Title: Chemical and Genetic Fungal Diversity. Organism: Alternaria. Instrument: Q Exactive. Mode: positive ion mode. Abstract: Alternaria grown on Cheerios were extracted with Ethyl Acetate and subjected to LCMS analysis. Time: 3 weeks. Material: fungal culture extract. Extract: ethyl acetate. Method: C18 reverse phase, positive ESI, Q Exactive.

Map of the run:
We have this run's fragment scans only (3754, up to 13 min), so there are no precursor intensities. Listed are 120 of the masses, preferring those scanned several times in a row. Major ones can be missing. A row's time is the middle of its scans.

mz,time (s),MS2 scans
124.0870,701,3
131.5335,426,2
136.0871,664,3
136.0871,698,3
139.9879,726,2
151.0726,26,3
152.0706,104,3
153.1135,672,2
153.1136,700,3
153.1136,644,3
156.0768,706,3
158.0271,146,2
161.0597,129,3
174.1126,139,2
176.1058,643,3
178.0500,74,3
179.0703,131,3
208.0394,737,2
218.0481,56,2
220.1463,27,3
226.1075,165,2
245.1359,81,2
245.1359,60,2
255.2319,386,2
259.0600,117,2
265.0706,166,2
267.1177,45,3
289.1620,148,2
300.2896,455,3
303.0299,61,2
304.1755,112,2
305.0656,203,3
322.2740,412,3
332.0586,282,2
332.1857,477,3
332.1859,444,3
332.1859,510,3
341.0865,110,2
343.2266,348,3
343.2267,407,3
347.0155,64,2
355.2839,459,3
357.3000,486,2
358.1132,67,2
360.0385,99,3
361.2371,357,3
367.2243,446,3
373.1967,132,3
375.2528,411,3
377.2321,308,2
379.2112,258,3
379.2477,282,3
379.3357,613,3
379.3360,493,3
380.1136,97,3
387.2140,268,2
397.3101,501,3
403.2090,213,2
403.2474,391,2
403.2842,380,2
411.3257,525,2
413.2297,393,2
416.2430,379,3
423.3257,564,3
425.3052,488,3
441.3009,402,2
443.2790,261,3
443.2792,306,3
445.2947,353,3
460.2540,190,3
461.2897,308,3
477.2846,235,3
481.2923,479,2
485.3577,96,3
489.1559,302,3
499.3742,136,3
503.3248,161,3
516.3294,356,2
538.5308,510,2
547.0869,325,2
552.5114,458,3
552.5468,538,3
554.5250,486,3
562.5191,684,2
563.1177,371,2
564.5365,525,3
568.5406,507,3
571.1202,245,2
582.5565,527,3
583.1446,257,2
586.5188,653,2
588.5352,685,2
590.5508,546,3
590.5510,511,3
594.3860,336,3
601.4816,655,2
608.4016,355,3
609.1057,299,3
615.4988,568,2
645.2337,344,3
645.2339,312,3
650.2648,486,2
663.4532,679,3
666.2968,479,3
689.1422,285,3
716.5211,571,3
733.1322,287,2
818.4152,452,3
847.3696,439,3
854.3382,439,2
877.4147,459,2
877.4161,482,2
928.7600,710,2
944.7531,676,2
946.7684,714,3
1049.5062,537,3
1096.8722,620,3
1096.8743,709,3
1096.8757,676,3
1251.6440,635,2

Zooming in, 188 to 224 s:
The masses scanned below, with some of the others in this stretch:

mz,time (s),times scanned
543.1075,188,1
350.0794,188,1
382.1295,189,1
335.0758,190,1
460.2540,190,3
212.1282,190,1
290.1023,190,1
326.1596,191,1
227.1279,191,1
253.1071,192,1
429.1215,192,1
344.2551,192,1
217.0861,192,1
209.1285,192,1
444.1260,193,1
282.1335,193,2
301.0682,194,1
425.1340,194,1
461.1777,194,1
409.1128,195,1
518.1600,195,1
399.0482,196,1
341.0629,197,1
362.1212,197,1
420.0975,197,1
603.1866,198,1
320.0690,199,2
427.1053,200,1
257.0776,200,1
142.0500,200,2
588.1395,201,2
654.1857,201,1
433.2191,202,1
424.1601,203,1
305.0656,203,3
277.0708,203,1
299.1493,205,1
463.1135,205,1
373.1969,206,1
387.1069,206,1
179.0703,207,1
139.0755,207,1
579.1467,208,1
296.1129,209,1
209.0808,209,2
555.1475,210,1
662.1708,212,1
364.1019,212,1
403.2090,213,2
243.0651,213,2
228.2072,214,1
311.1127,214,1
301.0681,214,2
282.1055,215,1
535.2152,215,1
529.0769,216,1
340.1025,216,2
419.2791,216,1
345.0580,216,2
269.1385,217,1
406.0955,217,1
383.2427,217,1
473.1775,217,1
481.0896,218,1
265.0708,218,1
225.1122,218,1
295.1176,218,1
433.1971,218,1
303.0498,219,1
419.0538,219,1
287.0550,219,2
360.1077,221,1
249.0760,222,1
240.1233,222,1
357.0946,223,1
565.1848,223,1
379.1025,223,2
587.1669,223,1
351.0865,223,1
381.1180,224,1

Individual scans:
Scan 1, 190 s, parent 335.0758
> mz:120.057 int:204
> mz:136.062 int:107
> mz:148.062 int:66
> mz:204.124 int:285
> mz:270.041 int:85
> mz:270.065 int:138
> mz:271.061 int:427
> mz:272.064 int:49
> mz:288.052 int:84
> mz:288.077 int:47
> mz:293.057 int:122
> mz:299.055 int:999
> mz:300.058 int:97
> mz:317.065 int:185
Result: Likely formula C16H14O8 ([M+H]+, ion C16H15O8+). Confidence 0.93.
Assigned peaks:
120.057: C8H8O+•
271.061: C15H11O5+ loss of CH2O2 + H2O
299.055: C16H11O6+ loss of 2 H2O
317.065: C16H13O7+ loss of H2O

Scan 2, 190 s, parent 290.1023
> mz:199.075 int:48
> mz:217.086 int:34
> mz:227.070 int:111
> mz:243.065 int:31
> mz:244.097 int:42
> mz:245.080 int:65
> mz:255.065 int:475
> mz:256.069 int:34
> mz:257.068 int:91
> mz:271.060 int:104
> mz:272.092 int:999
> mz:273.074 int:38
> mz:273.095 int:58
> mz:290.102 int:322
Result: The ion is C15H16NO5+. Confidence 1.00.
Assigned peaks:
199.075: C13H11O2+ loss of C2H5NO3
227.070: C14H11O3+ loss of CH5NO2
244.097: C14H14NO3+ loss of CH2O2
245.080: C14H13O4+ loss of CH3NO
255.065: C15H11O4+ loss of H2O + NH3
272.092: C15H14NO4+ loss of H2O
290.102: C15H16NO5+ (precursor)

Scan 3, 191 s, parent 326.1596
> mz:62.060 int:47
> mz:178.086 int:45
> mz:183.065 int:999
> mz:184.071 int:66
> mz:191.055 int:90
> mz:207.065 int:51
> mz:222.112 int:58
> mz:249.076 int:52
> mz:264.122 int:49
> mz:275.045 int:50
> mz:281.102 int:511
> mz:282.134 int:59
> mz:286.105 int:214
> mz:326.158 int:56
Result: Likely formula C16H20O6 ([M+NH4]+, ion C16H24NO6+). Confidence 0.82.
Assigned peaks:
178.086: C10H12NO2+
183.065: C9H11O4+
191.055: C7H11O6+
207.065: C11H11O4+
222.112: C12H16NO3+
249.076: C13H13O5+
264.122: C14H18NO4+ loss of C2H6O2
281.102: C14H17O6+ loss of C2H7N
282.134: C14H20NO5+ loss of C2H4O
326.158: C16H24NO6+ (precursor)

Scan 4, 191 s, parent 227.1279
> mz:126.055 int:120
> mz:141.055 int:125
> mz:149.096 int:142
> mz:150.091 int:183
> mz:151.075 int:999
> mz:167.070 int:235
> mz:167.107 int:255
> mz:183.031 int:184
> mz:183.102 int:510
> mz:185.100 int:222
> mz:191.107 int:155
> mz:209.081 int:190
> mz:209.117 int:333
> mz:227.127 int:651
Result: Likely formula C12H18O4 ([M+H]+, ion C12H19O4+). Confidence 0.94.
Assigned peaks:
141.055: C7H9O3+ loss of C5H10O
149.096: C10H13O+ loss of C2H6O3
151.075: C9H11O2+ loss of C3H8O2
167.070: C9H11O3+ loss of C3H8O
167.107: C10H15O2+ loss of C2H4O2
183.102: C10H15O3+ loss of C2H4O
191.107: C12H15O2+ loss of 2 H2O
209.117: C12H17O3+ loss of H2O
227.127: C12H19O4+ (precursor)

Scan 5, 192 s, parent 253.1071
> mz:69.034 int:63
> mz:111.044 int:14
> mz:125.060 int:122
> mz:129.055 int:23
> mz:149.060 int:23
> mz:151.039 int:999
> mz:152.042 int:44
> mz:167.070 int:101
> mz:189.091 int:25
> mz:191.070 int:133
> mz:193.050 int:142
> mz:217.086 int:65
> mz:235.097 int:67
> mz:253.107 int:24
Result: Likely formula C13H16O5 ([M+H]+, ion C13H17O5+). Confidence 1.00. Class: Organooxygen compounds.
Assigned peaks:
69.034: C4H5O+
125.060: C7H9O2+
151.039: C8H7O3+
167.070: C9H11O3+ loss of C4H6O2
191.070: C11H11O3+ loss of C2H6O2
193.050: C10H9O4+ loss of C3H8O
217.086: C13H13O3+ loss of 2 H2O
235.097: C13H15O4+ loss of H2O
253.107: C13H17O5+ (precursor)

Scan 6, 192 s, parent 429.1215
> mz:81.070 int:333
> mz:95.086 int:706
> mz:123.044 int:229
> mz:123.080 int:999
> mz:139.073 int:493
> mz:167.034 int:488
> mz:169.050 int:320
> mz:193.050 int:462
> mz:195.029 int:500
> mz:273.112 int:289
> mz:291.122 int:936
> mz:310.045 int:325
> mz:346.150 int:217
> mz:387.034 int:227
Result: Likely formula C19H24O9S ([M+H]+, ion C19H25O9S+). Confidence 0.94. Class: Macrolides and analogues.
Assigned peaks:
81.070: C6H9+
95.086: C7H11+
123.044: C7H7O2+
123.080: C8H11O+
167.034: C8H7O4+
169.050: C8H9O4+
193.050: C10H9O4+
195.029: C9H7O5+
273.112: C16H17O4+
291.122: C16H19O5+

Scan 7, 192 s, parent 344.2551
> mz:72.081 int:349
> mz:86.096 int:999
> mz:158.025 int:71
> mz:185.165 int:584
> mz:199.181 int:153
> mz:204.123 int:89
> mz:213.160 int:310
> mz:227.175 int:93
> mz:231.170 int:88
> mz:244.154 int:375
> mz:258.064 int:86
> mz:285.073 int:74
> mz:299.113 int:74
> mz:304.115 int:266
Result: Likely formula C17H33N3O4 ([M+H]+, ion C17H34N3O4+). Confidence 0.93. Class: Polypeptides.
Assigned peaks:
72.081: C4H10N+
86.096: C5H12N+
185.165: C10H21N2O+
199.181: C11H23N2O+
204.123: C9H18NO4+
213.160: C11H21N2O2+
227.175: C12H23N2O2+
231.170: C11H23N2O3+
244.154: C12H22NO4+
Ranked candidates for C17H33N3O4 [M+H]+:
6% Val-Ile-Ile, CCC(C)C(NC(=O)C(NC(=O)C(N)C(C)C)C(C)CC)C(=O)O
4% Val-Ile-Leu, CCC(C)C(NC(=O)C(N)C(C)C)C(=O)NC(CC(C)C)C(=O)O
3% Val-Leu-Ile, CCC(C)C(NC(=O)C(CC(C)C)NC(=O)C(N)C(C)C)C(=O)O
87% something else

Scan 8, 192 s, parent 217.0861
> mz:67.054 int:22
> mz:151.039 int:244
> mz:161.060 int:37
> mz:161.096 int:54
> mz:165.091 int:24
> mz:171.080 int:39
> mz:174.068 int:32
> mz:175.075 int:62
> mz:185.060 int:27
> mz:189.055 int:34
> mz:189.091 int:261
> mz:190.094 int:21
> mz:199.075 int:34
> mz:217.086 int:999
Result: Comes out with scan 5, and together they fit one molecule, C13H16O5, as [M+H]+ there and [M+H-2H2O]+ here. So this ion is probably C13H13O3+.
Assigned peaks:
67.054: C5H7+
151.039: C8H7O3+ loss of C5H6
161.060: C10H9O2+ loss of C3H4O
161.096: C11H13O+ loss of C2O2
171.080: C12H11O+ loss of CH2O2
174.068: C11H10O2+•
175.075: C11H11O2+ loss of C2H2O
185.060: C12H9O2+ loss of CH4O
189.055: C11H9O3+ loss of C2H4
189.091: C12H13O2+ loss of CO
199.075: C13H11O2+ loss of H2O
217.086: C13H13O3+ (precursor)

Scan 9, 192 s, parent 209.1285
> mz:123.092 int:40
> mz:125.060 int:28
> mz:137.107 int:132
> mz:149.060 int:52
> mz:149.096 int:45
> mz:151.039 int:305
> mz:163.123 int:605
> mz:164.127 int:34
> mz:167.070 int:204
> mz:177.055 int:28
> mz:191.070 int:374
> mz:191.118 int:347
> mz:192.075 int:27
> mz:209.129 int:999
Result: The ion is C11H17N2O2+. Confidence 0.98.
Assigned peaks:
123.092: C7H11N2+ loss of C4H6O2
125.060: C7H9O2+ loss of C4H8N2
137.107: C8H13N2+ loss of C3H4O2
149.060: C9H9O2+ loss of C2H8N2
149.096: C10H13O+ loss of CH4N2O
163.123: C10H15N2+ loss of CH2O2
191.118: C11H15N2O+ loss of H2O
209.129: C11H17N2O2+ (precursor)

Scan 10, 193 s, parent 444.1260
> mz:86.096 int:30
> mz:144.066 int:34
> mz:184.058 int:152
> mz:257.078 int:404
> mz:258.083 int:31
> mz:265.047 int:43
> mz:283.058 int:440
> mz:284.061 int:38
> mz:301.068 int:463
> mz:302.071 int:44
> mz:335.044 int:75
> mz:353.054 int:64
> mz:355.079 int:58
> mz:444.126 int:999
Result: Likely formula C20H23NO9 ([M+Na]+, ion C20H23NNaO9+). Confidence 0.94.
Assigned peaks:
86.096: C5H12N+
144.066: C6H10NO3+
184.058: C6H11NNaO4+
257.078: C13H14NaO4+
265.047: C14H10NaO4+
283.058: C14H12NaO5+
301.068: C14H14NaO6+
355.079: C17H16NaO7+ loss of C3H7NO2
444.126: C20H23NNaO9+ (precursor)

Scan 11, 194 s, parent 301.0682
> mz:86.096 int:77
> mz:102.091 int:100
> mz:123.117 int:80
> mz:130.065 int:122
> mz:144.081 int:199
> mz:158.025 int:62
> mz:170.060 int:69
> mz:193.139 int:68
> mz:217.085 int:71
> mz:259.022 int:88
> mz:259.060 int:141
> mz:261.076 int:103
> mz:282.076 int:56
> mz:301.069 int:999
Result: Precursor loses C3H6 to 259.022. Low-mass fragments fit 130.065 C9H8N+, 102.091 C5H12NO+, 86.096 C5H12N+. Commonly read as 130.065 (indole methylene), 86.096 (leucine or isoleucine immonium), though other structures fit. No formula scored well. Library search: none.

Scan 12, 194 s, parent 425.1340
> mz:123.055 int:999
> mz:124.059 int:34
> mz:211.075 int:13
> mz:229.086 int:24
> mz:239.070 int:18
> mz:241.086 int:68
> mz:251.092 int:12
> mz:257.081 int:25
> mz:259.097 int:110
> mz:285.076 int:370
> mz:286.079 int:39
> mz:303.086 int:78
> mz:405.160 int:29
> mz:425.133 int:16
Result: Ranked ion formulas (unconfirmed): C22H21N2O7+ 0.88. The first would be C22H20N2O7 as [M+H]+. Under C22H21N2O7+: fragment formulas: 303.086 C16H15O6+, 285.076 C16H13O5+, 259.097 C15H15O4+, 241.086 C15H13O3+, 123.055 C6H7N2O+. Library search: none.

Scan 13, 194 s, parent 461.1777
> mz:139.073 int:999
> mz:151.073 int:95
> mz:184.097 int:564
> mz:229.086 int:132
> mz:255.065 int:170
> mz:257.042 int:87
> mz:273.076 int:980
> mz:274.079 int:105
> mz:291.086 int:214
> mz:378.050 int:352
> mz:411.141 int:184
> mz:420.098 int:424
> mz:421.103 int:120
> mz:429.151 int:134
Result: Precursor loses CH4O to 429.151. No formula scored well. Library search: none.

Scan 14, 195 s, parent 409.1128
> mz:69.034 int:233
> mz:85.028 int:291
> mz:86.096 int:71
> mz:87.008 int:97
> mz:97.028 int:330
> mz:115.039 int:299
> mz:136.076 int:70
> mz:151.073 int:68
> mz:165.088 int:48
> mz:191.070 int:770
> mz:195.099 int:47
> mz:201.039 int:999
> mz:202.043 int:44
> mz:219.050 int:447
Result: Likely formula C19H20O10 ([M+H]+, ion C19H21O10+). Confidence 0.98.
Assigned peaks:
69.034: C4H5O+
85.028: C4H5O2+
87.008: C3H3O3+
97.028: C5H5O2+
115.039: C5H7O3+
191.070: C11H11O3+
201.039: C8H9O6+
219.050: C8H11O7+

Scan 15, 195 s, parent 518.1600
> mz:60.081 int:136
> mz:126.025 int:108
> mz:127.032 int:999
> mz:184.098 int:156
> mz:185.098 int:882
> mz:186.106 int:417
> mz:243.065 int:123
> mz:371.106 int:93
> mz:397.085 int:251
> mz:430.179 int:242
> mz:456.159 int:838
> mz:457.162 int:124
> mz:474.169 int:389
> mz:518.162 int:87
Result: Low-mass fragments fit 60.081 C3H10N+. No formula scored well. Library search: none.

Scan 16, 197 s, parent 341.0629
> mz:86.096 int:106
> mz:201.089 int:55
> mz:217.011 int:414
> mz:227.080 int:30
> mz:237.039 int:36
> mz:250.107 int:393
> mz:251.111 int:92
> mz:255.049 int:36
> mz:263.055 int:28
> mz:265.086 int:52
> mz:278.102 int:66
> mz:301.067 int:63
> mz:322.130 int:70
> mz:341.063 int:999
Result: Low-mass fragments fit 86.096 C5H12N+. Commonly read as 86.096 (leucine or isoleucine immonium), though other structures fit. No formula scored well. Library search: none.

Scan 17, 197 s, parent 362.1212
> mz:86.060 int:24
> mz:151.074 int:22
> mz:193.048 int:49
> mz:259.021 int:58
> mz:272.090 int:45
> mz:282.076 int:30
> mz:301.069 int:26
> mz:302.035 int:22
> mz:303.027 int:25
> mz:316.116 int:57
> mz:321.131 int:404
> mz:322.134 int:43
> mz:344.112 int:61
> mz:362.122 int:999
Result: Best ion formula, uncertain: C16H21NNaO7+. A better scan would help confirm this.

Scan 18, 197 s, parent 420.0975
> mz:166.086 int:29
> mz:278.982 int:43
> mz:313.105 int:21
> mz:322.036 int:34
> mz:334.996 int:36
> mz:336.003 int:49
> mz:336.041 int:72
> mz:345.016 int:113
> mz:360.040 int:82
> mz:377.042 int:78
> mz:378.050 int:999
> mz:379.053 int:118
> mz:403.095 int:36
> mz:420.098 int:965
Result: Reads as iron adduct ion (FeC18H24N2O6+). Confidence 0.83.

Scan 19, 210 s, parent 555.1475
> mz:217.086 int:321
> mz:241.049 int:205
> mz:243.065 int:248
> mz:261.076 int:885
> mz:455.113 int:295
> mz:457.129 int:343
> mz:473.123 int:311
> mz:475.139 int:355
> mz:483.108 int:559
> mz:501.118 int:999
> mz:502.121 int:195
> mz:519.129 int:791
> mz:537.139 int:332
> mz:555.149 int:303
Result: Likely formula C28H26O12 ([M+H]+, ion C28H27O12+). Confidence 0.92.
Assigned peaks:
217.086: C13H13O3+
241.049: C14H9O4+
243.065: C14H11O4+
261.076: C14H13O5+
455.113: C27H19O7+
457.129: C27H21O7+
473.123: C27H21O8+
475.139: C27H23O8+ loss of CH4O4
483.108: C28H19O8+
501.118: C28H21O9+ loss of 3 H2O
519.129: C28H23O10+ loss of 2 H2O
537.139: C28H25O11+ loss of H2O
555.149: C28H27O12+ (precursor)

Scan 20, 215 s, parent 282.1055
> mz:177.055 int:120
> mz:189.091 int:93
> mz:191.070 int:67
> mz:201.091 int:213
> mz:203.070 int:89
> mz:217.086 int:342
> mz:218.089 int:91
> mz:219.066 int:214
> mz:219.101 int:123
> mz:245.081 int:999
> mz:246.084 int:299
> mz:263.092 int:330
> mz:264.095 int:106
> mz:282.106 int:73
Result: Best ion formula, uncertain: C14H17O6+. What was isolated is the M+1 isotope of that ion. Confidence 0.88.

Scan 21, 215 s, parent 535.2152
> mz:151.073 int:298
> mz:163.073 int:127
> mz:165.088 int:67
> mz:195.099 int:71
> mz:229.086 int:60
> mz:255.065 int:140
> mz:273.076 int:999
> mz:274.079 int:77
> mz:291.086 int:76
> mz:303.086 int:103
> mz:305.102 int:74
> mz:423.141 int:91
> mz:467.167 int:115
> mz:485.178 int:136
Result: Ranked ion formulas (unconfirmed): C25H36NaO11+ 0.36. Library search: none.

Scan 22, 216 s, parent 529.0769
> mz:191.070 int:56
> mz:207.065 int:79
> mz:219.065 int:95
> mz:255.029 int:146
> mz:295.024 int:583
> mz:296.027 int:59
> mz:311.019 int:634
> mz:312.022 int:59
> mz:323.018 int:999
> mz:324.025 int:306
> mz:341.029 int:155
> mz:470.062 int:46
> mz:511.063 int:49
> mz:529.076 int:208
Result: Best ion formula, uncertain: C28H17O11+. This ion alone may not settle the call. Confidence 0.57.
Assigned peaks:
341.029: C17H9O8+
529.076: C28H17O11+ (precursor)

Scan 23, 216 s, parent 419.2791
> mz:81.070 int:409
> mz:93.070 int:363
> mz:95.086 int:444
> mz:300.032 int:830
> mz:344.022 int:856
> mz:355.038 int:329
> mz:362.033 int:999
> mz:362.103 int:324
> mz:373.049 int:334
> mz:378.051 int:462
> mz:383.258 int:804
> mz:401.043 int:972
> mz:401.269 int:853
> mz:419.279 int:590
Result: The ion is C25H39O5+. Confidence 0.92.
Assigned peaks:
81.070: C6H9+
93.070: C7H9+
95.086: C7H11+
383.258: C25H35O3+ loss of 2 H2O
401.269: C25H37O4+ loss of H2O
419.279: C25H39O5+ (precursor)
Ranked candidates for C25H38O5 [M+H]+:
8% CC1(C)CCCC2(C)C1CCC1(C)C3CC(C4=CC(=O)OC4O)OCC3(O)CCC21
6% CC1(C)CCCC2(C)C1CCC1(C)C3CC(C4=CC(=O)OC4O)OC3(CO)CCC21
3% CC(=CCC1OC(=O)C=C1C)CCC1C(C)(O)CC2OC(O)C3(C)CCCC1(C)C23
83% something else

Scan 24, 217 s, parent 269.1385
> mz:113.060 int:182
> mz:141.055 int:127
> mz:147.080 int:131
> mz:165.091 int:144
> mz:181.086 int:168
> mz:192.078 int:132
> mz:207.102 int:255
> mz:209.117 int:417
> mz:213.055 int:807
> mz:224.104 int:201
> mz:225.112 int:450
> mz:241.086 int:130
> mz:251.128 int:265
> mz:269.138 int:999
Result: Likely formula C14H20O5 ([M+H]+, ion C14H21O5+). Confidence 0.97.
Assigned peaks:
113.060: C6H9O2+
141.055: C7H9O3+
147.080: C10H11O+
165.091: C10H13O2+
181.086: C10H13O3+ loss of C4H8O2
192.078: C11H12O3+•
207.102: C12H15O3+ loss of C2H6O2
209.117: C12H17O3+ loss of C2H4O2
224.104: C12H16O4+•
225.112: C12H17O4+ loss of C2H4O
251.128: C14H19O4+ loss of H2O
269.138: C14H21O5+ (precursor)
Ranked candidates for C14H20O5 [M+H]+:
19% COc1cc(C(C)=CC(C)(O)C(C)O)oc(=O)c1C
81% something else

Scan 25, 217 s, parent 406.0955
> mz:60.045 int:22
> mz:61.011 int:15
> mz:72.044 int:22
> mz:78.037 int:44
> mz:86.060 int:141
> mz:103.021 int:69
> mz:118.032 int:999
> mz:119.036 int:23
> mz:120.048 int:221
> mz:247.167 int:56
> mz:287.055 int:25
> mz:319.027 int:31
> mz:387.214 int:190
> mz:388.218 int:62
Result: Best ion formula, uncertain: C19H20NO7S+. Confidence 0.68.
Assigned peaks:
78.037: C2H8NS+
86.060: C4H8NO+
103.021: C4H7OS+
118.032: C4H8NOS+
120.048: C4H10NOS+

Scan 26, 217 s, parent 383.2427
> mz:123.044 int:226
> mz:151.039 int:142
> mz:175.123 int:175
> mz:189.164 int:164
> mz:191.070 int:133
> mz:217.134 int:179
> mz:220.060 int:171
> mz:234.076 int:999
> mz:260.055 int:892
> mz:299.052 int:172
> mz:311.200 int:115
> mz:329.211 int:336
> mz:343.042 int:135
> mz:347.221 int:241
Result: Likely formula C21H34O6 ([M+H]+, ion C21H35O6+). Some main peaks are unassigned, so the spectrum may be mixed.

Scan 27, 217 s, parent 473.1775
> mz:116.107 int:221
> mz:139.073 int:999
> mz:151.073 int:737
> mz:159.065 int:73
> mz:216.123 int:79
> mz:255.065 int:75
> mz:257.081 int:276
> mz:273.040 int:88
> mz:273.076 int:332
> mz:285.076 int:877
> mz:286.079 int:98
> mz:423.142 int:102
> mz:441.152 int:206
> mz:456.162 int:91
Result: Likely formula C23H30O9 ([M+Na]+, ion C23H30NaO9+). A better scan would help confirm this. Confidence 0.79.
Assigned peaks:
139.073: C6H12NaO2+
151.073: C7H12NaO2+
159.065: C7H11O4+
255.065: C15H11O4+
257.081: C15H13O4+
273.076: C15H13O5+
285.076: C16H13O5+
441.152: C22H26NaO8+ loss of CH4O

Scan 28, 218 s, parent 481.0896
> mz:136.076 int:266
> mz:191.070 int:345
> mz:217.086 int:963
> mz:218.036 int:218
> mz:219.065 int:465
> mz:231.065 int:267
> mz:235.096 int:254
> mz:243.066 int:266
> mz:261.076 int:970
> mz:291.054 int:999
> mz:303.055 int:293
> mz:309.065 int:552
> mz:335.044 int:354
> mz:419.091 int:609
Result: Low-mass fragments fit 136.076 C8H10NO+. Commonly read as 136.076 (tyrosine immonium), though other structures fit. No formula scored well. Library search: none.

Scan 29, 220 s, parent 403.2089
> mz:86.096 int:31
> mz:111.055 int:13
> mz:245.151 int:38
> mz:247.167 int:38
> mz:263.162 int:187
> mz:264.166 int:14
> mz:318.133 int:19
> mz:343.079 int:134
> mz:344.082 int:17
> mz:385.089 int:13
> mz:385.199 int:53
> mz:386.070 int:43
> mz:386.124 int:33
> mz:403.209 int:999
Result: Precursor loses H2O to 385.199. Low-mass fragments fit 111.055 C5H7N2O+, 86.096 C5H12N+. Commonly read as 86.096 (leucine or isoleucine immonium), though other structures fit. No formula scored well. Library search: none.

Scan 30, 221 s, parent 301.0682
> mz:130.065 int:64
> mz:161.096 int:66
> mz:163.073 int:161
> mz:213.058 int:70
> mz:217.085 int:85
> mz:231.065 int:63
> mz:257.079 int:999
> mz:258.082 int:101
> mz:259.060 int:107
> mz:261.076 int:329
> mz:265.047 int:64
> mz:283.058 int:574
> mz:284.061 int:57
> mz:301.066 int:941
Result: Precursor loses H2O to 283.058, CO2 to 257.079. Ranked ion formulas (unconfirmed): C14H14NaO6+ 0.56. The first would be C14H14O6 as [M+Na]+. Under C14H14NaO6+: peaks explained: 283.058 C14H12NaO5+, 261.076 C14H13O5+, 259.060 C14H11O5+, 257.079 C13H14NaO4+, 231.065 C13H11O4+, 217.085 C13H13O3+, 161.096 C11H13O+. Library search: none.

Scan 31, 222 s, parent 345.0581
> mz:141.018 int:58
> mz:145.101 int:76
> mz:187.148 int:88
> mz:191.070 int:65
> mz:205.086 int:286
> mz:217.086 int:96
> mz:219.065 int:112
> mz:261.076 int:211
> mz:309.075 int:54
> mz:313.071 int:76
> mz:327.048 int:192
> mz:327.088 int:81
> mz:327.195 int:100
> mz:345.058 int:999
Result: Likely formula C15H14O8 ([M+Na]+, ion C15H14NaO8+). Confidence 0.76.
Assigned peaks:
141.018: C6H5O4+
145.101: C11H13+
191.070: C11H11O3+
205.086: C12H13O3+
217.086: C13H13O3+
219.065: C12H11O4+
261.076: C14H13O5+ loss of CHNaO3
327.048: C15H12NaO7+ loss of H2O
345.058: C15H14NaO8+ (precursor)

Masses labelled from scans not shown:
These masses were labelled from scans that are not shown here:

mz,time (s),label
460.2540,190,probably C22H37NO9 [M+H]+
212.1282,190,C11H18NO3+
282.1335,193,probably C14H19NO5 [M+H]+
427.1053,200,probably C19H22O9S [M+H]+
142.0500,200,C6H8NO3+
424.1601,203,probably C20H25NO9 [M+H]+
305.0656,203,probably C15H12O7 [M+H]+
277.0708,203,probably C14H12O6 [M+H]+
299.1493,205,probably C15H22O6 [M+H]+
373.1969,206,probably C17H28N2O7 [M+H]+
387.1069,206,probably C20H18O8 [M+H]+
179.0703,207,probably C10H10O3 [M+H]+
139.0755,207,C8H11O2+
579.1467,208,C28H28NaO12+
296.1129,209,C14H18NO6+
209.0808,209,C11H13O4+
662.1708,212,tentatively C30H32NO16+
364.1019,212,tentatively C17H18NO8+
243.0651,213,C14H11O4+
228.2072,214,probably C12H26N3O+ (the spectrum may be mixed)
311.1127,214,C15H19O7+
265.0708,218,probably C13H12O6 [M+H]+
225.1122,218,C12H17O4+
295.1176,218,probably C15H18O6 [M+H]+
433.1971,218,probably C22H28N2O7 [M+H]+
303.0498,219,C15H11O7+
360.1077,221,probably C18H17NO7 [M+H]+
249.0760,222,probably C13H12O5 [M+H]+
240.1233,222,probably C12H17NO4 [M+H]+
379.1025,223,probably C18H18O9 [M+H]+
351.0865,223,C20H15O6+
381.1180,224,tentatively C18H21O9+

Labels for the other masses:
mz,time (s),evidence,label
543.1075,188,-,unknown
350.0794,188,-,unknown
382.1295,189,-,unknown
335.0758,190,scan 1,probably C16H14O8 [M+H]+
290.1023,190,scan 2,C15H16NO5+
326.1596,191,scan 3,probably C16H20O6 [M+NH4]+
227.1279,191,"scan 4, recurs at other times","probably C12H18O4 [M+H]+ (perhaps background, or a peak's tail)"
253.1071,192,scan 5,probably C13H16O5 [M+H]+
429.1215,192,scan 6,probably C19H24O9S [M+H]+
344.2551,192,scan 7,probably C17H33N3O4 [M+H]+
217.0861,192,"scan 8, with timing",probably [M+H-2H2O]+ of the molecule that gives 253.1071 (C13H16O5)
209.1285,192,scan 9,C11H17N2O2+
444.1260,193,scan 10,probably C20H23NO9 [M+Na]+
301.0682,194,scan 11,unknown
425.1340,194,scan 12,unknown
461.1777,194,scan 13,unknown
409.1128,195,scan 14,probably C19H20O10 [M+H]+
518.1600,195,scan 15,unknown
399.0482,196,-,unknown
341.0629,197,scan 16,unknown
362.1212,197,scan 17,tentatively C16H21NNaO7+
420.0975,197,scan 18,probably an iron adduct ion
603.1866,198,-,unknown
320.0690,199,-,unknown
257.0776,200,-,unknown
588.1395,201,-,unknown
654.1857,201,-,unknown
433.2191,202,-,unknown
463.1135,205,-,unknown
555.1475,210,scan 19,probably C28H26O12 [M+H]+
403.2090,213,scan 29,unknown
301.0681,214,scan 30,unknown
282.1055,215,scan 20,perhaps an isotope peak of C14H17O6+
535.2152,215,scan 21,unknown
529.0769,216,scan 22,tentatively C28H17O11+
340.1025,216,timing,probably [M+NH4]+ of the molecule that gives 345.0580 (C15H14O8)
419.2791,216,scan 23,C25H39O5+
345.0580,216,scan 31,probably C15H14O8 [M+Na]+
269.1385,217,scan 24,probably C14H20O5 [M+H]+
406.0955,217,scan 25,tentatively C19H20NO7S+
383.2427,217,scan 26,probably C21H34O6 [M+H]+ (the spectrum may be mixed)
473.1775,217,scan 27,probably C23H30O9 [M+Na]+
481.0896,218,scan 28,unknown
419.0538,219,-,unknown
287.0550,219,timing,probably [M+H-2H2O]+ of the molecule that gives 345.0580 (C15H14O8)
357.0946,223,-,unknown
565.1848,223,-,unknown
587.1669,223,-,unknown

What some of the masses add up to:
- At 192 s, 2 masses probably come from one molecule, C13H16O5: 253.1071 [M+H]+ and 217.0861 [M+H-2H2O]+.
- At 216 s, 3 masses probably come from one molecule, C15H14O8: 345.0580 [M+Na]+, 340.1025 [M+NH4]+ and 287.0550 [M+H-2H2O]+.